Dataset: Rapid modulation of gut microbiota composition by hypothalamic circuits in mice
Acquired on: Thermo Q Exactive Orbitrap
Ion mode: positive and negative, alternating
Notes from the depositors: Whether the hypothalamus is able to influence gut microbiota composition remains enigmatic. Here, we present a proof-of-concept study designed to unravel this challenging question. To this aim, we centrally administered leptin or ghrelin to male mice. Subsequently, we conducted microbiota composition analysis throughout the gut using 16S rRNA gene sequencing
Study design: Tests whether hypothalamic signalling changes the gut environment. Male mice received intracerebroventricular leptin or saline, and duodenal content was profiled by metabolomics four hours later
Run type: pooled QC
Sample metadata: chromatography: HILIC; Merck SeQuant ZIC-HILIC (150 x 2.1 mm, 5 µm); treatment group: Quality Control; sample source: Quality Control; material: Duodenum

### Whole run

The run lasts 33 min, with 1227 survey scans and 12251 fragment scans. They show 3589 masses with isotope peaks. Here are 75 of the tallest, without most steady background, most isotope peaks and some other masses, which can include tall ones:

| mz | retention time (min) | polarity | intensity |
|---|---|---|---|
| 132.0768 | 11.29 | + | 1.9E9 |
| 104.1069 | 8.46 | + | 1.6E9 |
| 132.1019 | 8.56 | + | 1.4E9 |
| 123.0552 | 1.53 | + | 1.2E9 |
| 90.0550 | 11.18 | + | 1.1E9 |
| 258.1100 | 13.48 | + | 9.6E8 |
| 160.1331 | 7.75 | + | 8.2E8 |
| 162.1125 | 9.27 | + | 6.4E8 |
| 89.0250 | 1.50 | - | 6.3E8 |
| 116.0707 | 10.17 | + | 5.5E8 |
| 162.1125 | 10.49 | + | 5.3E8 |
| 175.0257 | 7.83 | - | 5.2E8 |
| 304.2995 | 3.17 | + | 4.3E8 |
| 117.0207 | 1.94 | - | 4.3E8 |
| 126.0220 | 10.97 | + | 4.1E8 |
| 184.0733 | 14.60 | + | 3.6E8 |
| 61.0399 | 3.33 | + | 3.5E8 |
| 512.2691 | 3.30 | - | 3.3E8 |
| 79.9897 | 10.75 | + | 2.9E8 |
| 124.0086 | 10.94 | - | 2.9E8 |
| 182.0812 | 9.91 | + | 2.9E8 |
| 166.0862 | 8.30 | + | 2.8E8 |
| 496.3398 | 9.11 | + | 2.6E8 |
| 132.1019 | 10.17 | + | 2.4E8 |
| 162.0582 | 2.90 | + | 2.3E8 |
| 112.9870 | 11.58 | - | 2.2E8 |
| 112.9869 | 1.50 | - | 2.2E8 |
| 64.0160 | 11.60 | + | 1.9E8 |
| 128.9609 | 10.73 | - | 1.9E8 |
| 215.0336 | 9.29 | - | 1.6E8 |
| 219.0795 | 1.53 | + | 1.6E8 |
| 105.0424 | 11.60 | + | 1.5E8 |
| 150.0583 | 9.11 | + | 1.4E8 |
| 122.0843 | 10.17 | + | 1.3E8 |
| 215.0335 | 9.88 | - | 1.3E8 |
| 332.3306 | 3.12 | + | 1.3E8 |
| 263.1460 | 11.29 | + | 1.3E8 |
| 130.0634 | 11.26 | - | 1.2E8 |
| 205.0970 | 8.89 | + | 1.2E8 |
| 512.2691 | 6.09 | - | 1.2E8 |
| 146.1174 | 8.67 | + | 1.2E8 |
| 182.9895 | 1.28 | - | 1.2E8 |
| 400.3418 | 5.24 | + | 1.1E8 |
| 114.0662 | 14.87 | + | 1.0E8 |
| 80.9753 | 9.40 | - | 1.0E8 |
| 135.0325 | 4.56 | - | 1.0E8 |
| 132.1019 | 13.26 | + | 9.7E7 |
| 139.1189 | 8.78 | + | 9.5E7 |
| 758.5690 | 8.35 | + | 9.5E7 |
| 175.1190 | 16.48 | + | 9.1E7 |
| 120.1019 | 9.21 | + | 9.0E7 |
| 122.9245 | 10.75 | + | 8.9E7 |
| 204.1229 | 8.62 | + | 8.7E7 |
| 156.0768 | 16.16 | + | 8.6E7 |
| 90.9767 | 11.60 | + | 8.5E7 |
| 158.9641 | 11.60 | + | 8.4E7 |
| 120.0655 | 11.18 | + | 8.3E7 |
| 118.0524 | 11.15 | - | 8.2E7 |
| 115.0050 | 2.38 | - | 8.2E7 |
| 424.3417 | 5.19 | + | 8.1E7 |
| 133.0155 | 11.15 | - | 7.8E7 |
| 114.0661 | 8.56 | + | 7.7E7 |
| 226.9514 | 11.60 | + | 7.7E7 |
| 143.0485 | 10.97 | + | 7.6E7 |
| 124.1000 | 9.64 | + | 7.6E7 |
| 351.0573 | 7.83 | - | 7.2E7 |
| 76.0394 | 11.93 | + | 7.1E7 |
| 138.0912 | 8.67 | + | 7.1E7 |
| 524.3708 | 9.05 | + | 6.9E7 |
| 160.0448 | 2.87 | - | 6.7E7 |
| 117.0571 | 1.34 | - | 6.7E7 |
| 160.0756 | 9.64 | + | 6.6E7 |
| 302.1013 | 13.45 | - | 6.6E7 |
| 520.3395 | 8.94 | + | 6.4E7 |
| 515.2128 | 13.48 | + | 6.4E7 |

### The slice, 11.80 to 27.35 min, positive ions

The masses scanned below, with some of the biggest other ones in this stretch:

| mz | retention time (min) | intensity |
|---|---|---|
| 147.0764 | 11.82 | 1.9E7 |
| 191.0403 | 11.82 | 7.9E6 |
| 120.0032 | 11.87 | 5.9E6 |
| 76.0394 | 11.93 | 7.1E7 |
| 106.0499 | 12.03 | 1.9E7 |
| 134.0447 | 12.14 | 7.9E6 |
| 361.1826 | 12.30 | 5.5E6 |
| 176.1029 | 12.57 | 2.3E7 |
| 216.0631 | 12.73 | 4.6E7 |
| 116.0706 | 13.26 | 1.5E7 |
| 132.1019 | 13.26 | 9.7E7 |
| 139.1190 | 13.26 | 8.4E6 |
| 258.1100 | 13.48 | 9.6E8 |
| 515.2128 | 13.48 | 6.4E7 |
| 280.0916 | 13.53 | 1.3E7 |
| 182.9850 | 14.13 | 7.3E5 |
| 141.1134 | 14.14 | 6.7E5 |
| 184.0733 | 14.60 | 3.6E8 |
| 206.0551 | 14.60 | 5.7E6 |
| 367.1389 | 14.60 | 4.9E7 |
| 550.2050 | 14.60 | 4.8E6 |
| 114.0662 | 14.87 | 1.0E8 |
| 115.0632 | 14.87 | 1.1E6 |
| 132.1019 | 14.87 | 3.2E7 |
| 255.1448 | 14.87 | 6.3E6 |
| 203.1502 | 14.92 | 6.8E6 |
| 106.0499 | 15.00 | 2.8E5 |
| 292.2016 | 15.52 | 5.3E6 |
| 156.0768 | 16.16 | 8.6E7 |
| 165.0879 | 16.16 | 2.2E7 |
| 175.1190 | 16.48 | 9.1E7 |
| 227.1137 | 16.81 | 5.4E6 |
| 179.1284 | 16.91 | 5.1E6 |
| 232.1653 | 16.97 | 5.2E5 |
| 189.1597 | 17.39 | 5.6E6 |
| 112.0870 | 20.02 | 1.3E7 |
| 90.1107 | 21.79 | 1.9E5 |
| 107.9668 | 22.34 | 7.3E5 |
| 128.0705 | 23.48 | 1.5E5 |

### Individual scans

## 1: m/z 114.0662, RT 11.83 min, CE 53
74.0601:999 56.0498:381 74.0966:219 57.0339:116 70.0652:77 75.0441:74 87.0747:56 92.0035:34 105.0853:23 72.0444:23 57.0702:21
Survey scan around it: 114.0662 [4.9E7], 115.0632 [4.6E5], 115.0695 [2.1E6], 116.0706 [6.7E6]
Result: Composition C4H8N3O+; not identified further. A better scan would help confirm this.
Peak formulas, by exact mass:
- 74.0601 = C3H8NO+ (loss of CN2)
- 57.0339 = C3H5O+ (loss of CH3N3)
- 56.0498 = C3H6N+ (loss of CH2N2O)

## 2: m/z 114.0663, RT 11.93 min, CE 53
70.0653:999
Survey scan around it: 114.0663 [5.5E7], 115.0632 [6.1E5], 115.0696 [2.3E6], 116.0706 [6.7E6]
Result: Composition C4H8N3O+; not identified further.

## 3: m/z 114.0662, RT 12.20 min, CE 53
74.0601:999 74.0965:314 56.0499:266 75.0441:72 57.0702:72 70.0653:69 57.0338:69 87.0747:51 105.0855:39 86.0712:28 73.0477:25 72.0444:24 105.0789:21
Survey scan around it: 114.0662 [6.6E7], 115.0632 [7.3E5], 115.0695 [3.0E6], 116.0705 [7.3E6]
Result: Composition C4H8N3O+; not identified further. A better scan would help confirm this.
Peak formulas, by exact mass:
- 74.0601 = C3H8NO+ (loss of CN2)
- 57.0338 = C3H5O+ (loss of CH3N3)
- 56.0499 = C3H6N+ (loss of CH2N2O)

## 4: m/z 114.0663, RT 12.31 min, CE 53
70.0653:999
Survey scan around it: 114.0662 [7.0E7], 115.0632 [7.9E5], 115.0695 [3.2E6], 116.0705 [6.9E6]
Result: Composition C4H8N3O+; not identified further.

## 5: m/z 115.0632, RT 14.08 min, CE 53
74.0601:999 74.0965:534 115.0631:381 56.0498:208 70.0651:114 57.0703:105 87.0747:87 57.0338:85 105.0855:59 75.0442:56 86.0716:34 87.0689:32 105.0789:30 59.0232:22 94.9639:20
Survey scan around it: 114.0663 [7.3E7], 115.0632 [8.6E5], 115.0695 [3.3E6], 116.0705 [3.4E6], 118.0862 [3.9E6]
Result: Fragments with one fitting formula: 75.0442 C3H7O2+, 74.0601 C3H8NO+, 70.0651 C4H8N+, 57.0703 C4H9+, 57.0338 C3H5O+, 56.0498 C3H6N+. The spectrum may be mixed.

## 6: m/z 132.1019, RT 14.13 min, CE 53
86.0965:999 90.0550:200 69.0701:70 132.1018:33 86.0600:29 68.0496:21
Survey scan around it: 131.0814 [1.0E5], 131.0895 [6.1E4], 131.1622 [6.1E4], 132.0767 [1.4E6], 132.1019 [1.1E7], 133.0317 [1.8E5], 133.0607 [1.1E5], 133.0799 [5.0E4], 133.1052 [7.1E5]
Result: [M+H]+ of C6H13NO2; a weak lead is Leucine, CC(C)CC(N)C(=O)O or something close to it.
Peak formulas, by exact mass:
- 132.1018 = precursor
- 90.0550 = C3H8NO2+ (loss of C3H6)
- 86.0965 = C5H12N+ (loss of CH2O2)
- 69.0701 = C5H9+ (loss of CH5NO2)

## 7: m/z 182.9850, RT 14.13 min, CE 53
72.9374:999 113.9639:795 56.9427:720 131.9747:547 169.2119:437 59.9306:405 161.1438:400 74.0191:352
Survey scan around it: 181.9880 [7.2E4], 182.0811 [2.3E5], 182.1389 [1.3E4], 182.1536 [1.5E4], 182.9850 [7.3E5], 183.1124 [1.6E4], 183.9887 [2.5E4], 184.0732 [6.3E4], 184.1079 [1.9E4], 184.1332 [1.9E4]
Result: Reads as inorganic or metal-containing ion.

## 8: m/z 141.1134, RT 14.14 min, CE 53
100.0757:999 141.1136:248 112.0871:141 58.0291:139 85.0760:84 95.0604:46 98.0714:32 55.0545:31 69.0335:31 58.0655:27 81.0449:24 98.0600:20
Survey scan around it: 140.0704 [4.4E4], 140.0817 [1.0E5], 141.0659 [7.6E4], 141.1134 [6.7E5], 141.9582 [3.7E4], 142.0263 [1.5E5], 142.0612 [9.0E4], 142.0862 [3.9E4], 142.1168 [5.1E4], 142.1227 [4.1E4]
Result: Composition C6H13N4+; not identified further.

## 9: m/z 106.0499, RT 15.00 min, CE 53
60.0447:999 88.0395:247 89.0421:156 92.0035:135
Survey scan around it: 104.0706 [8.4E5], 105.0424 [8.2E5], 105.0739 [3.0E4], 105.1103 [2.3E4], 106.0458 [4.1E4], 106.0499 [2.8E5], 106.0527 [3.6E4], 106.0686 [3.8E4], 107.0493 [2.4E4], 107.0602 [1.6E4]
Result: Likely SERINE, NC(CO)C(=O)O (C3H7NO3, [M+H]+). Likely class: Carboxylic acids and derivatives.
Possible structures for C3H7NO3 [M+H]+ (probability):
- SERINE, NC(CO)C(=O)O (0.79)
- other (0.21)
Peak formulas, by exact mass:
- 88.0395 = C3H6NO2+ (loss of H2O)
- 60.0447 = C2H6NO+ (loss of CH2O2)

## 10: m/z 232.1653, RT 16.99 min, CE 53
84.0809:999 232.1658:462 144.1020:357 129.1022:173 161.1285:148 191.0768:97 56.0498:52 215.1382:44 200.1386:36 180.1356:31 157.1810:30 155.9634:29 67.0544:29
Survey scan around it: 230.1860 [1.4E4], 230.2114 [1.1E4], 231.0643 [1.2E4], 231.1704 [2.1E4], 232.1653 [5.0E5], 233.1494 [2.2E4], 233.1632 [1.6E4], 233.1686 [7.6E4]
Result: Ion C10H22N3O3+, likely [M+H]+ of C10H21N3O3; structure open.
Possible structures for C10H21N3O3 [M+H]+ (probability):
- COC(=O)C(CCCCN)NC(=O)C(C)N (in silico) (0.18)
- other (0.82)
Peak formulas, by exact mass:
- 232.1658 = precursor
- 161.1285 = C7H17N2O2+ (loss of C3H5NO)
- 144.1020 = C7H14NO2+ (loss of C3H8N2O)
- 129.1022 = C6H13N2O+
- 84.0809 = C5H10N+
- 56.0498 = C3H6N+

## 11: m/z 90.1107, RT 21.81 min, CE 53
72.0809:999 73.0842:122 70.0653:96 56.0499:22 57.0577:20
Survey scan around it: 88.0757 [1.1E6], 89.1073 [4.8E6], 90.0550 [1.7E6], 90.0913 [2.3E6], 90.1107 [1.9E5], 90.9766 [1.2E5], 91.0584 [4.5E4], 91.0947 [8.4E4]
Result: Composition C4H13N2+; not identified further. What was isolated is the M+1 isotope of that ion. The spectrum may be mixed.

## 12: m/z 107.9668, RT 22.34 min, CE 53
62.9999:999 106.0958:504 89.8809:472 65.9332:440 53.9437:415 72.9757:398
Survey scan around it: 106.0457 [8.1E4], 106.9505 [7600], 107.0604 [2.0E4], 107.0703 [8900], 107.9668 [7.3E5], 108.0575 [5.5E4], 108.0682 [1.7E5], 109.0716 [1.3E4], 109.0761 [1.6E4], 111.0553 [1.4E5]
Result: Reads as inorganic or metal-containing ion.

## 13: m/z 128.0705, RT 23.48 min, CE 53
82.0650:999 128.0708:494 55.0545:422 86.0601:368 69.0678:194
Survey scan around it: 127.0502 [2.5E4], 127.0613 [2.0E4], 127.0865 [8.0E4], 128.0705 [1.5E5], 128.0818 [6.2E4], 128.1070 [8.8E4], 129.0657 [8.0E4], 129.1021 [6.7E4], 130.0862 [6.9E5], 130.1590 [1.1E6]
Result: Ion C6H10NO2+, likely [M+H]+ of C6H9NO2; structure open. The spectrum may be mixed.
Possible structures for C6H9NO2 [M+H]+ (probability):
- 4-Methylene-proline, C=C1CNC(C(=O)O)C1 (0.08)
- 4-methyl-2-pyrroline-5-carboxylic acid, CC1C=CNC1C(=O)O (0.07)
- 2,3,4,5-tetrahydropyridine-2-carboxylic acid, O=C(O)C1CCCC=N1 (0.06)
- other (0.79)
Peak formulas, by exact mass:
- 128.0708 = precursor
- 86.0601 = C4H8NO+ (loss of C2H2O)
- 82.0650 = C5H8N+ (loss of CH2O2)
- 55.0545 = C4H7+ (loss of C2H3NO2)

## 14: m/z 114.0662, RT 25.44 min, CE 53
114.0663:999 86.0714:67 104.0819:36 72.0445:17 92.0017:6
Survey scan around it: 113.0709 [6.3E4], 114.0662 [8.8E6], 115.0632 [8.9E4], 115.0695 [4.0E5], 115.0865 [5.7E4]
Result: Composition C4H8N3O+; not identified further.
Possible structures (probability):
- Creatinine, Cn1cc(O)nc1N as [M+H]+ (0.14)
- Creatine, CN(CC(=O)O)C(=N)N as [M+H-H2O]+ (0.12)
- other (0.74)
Peak formulas, by exact mass:
- 114.0663 = precursor
- 86.0714 = C3H8N3+ (loss of CO)
- 72.0445 = C3H6NO+ (loss of CH2N2)

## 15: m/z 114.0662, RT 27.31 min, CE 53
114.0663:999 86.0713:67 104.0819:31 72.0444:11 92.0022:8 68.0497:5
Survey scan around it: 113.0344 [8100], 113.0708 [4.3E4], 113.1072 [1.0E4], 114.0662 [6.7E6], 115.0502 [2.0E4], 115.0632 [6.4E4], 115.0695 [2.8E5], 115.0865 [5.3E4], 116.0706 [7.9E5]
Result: Composition C4H8N3O+; not identified further.
Possible structures (probability):
- Creatinine, Cn1cc(O)nc1N as [M+H]+ (0.14)
- Creatine, CN(CC(=O)O)C(=N)N as [M+H-H2O]+ (0.12)
- other (0.74)
Peak formulas, by exact mass:
- 114.0663 = precursor
- 86.0713 = C3H8N3+ (loss of CO)
- 72.0444 = C3H6NO+ (loss of CH2N2)

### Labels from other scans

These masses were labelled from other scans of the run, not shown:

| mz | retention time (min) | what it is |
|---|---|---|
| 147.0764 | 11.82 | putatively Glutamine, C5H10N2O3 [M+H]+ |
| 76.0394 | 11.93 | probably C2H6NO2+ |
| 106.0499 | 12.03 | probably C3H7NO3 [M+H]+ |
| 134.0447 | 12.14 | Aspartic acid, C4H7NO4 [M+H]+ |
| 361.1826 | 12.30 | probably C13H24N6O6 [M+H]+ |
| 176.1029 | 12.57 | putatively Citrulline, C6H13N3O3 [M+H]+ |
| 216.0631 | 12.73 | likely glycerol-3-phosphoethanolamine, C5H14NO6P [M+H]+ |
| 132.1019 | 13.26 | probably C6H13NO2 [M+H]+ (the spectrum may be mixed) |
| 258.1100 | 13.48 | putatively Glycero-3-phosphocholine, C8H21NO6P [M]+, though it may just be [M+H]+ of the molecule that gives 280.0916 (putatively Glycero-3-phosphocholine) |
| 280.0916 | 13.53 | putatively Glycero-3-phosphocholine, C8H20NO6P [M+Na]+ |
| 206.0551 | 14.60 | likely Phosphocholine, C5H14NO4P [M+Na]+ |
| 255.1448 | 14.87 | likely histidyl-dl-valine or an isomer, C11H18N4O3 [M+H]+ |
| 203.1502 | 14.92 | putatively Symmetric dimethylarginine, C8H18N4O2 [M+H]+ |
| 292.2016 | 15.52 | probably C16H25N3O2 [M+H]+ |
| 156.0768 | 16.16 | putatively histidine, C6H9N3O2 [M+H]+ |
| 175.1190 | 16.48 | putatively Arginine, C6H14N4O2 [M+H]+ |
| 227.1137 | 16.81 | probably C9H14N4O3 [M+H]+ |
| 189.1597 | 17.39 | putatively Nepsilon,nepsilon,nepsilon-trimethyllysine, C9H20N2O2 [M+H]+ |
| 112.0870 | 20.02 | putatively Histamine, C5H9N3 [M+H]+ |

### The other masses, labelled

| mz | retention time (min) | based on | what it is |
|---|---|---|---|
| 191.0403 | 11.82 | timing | probably [M+2Na-H]+ of the molecule that gives 147.0764 (putatively Glutamine) |
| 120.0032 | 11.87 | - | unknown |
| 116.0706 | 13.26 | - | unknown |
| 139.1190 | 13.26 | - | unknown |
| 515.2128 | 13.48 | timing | probably [2M+H]+ of the molecule that gives 280.0916 (putatively Glycero-3-phosphocholine) |
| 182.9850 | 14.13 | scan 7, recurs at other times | probably an inorganic or metal-containing ion (perhaps background, or a peak's tail) |
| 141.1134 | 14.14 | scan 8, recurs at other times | probably C6H13N4+ (perhaps background, or a peak's tail) |
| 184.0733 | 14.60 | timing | probably [M+H]+ of the molecule that gives 206.0551 (likely Phosphocholine) |
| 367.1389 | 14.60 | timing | probably [2M+H]+ of the molecule that gives 206.0551 (likely Phosphocholine) |
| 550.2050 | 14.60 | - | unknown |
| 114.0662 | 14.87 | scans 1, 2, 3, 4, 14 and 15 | probably C4H8N3O+ |
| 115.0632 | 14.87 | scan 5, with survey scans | probably an isotope peak of 114.0662 |
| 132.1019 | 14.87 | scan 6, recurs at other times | tentatively Leucine or an isomer, C6H13NO2 [M+H]+ (perhaps background, or a peak's tail) |
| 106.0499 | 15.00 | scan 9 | likely SERINE, C3H7NO3 [M+H]+ |
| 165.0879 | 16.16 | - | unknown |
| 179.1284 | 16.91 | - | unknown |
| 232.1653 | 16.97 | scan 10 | probably C10H21N3O3 [M+H]+ |
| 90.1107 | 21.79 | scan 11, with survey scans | probably an isotope peak of 89.1073 |
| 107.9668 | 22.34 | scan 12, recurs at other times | probably an inorganic or metal-containing ion (perhaps background, or a peak's tail) |
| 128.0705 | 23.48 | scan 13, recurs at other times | probably C6H9NO2 [M+H]+ (the spectrum may be mixed) (perhaps background, or a peak's tail) |

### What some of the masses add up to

- At 11.82 min, 2 masses probably come from one molecule, putatively Glutamine (C5H10N2O3): 147.0764 [M+H]+ and 191.0403 [M+2Na-H]+.
- At 13.53 min, 2 masses probably come from one molecule, putatively Glycero-3-phosphocholine (C8H20NO6P): 280.0916 [M+Na]+ and 515.2128 [2M+H]+.
- At 14.60 min, 3 masses probably come from one molecule, likely Phosphocholine (C5H14NO4P): 206.0551 [M+Na]+, 184.0733 [M+H]+ and 367.1389 [2M+H]+.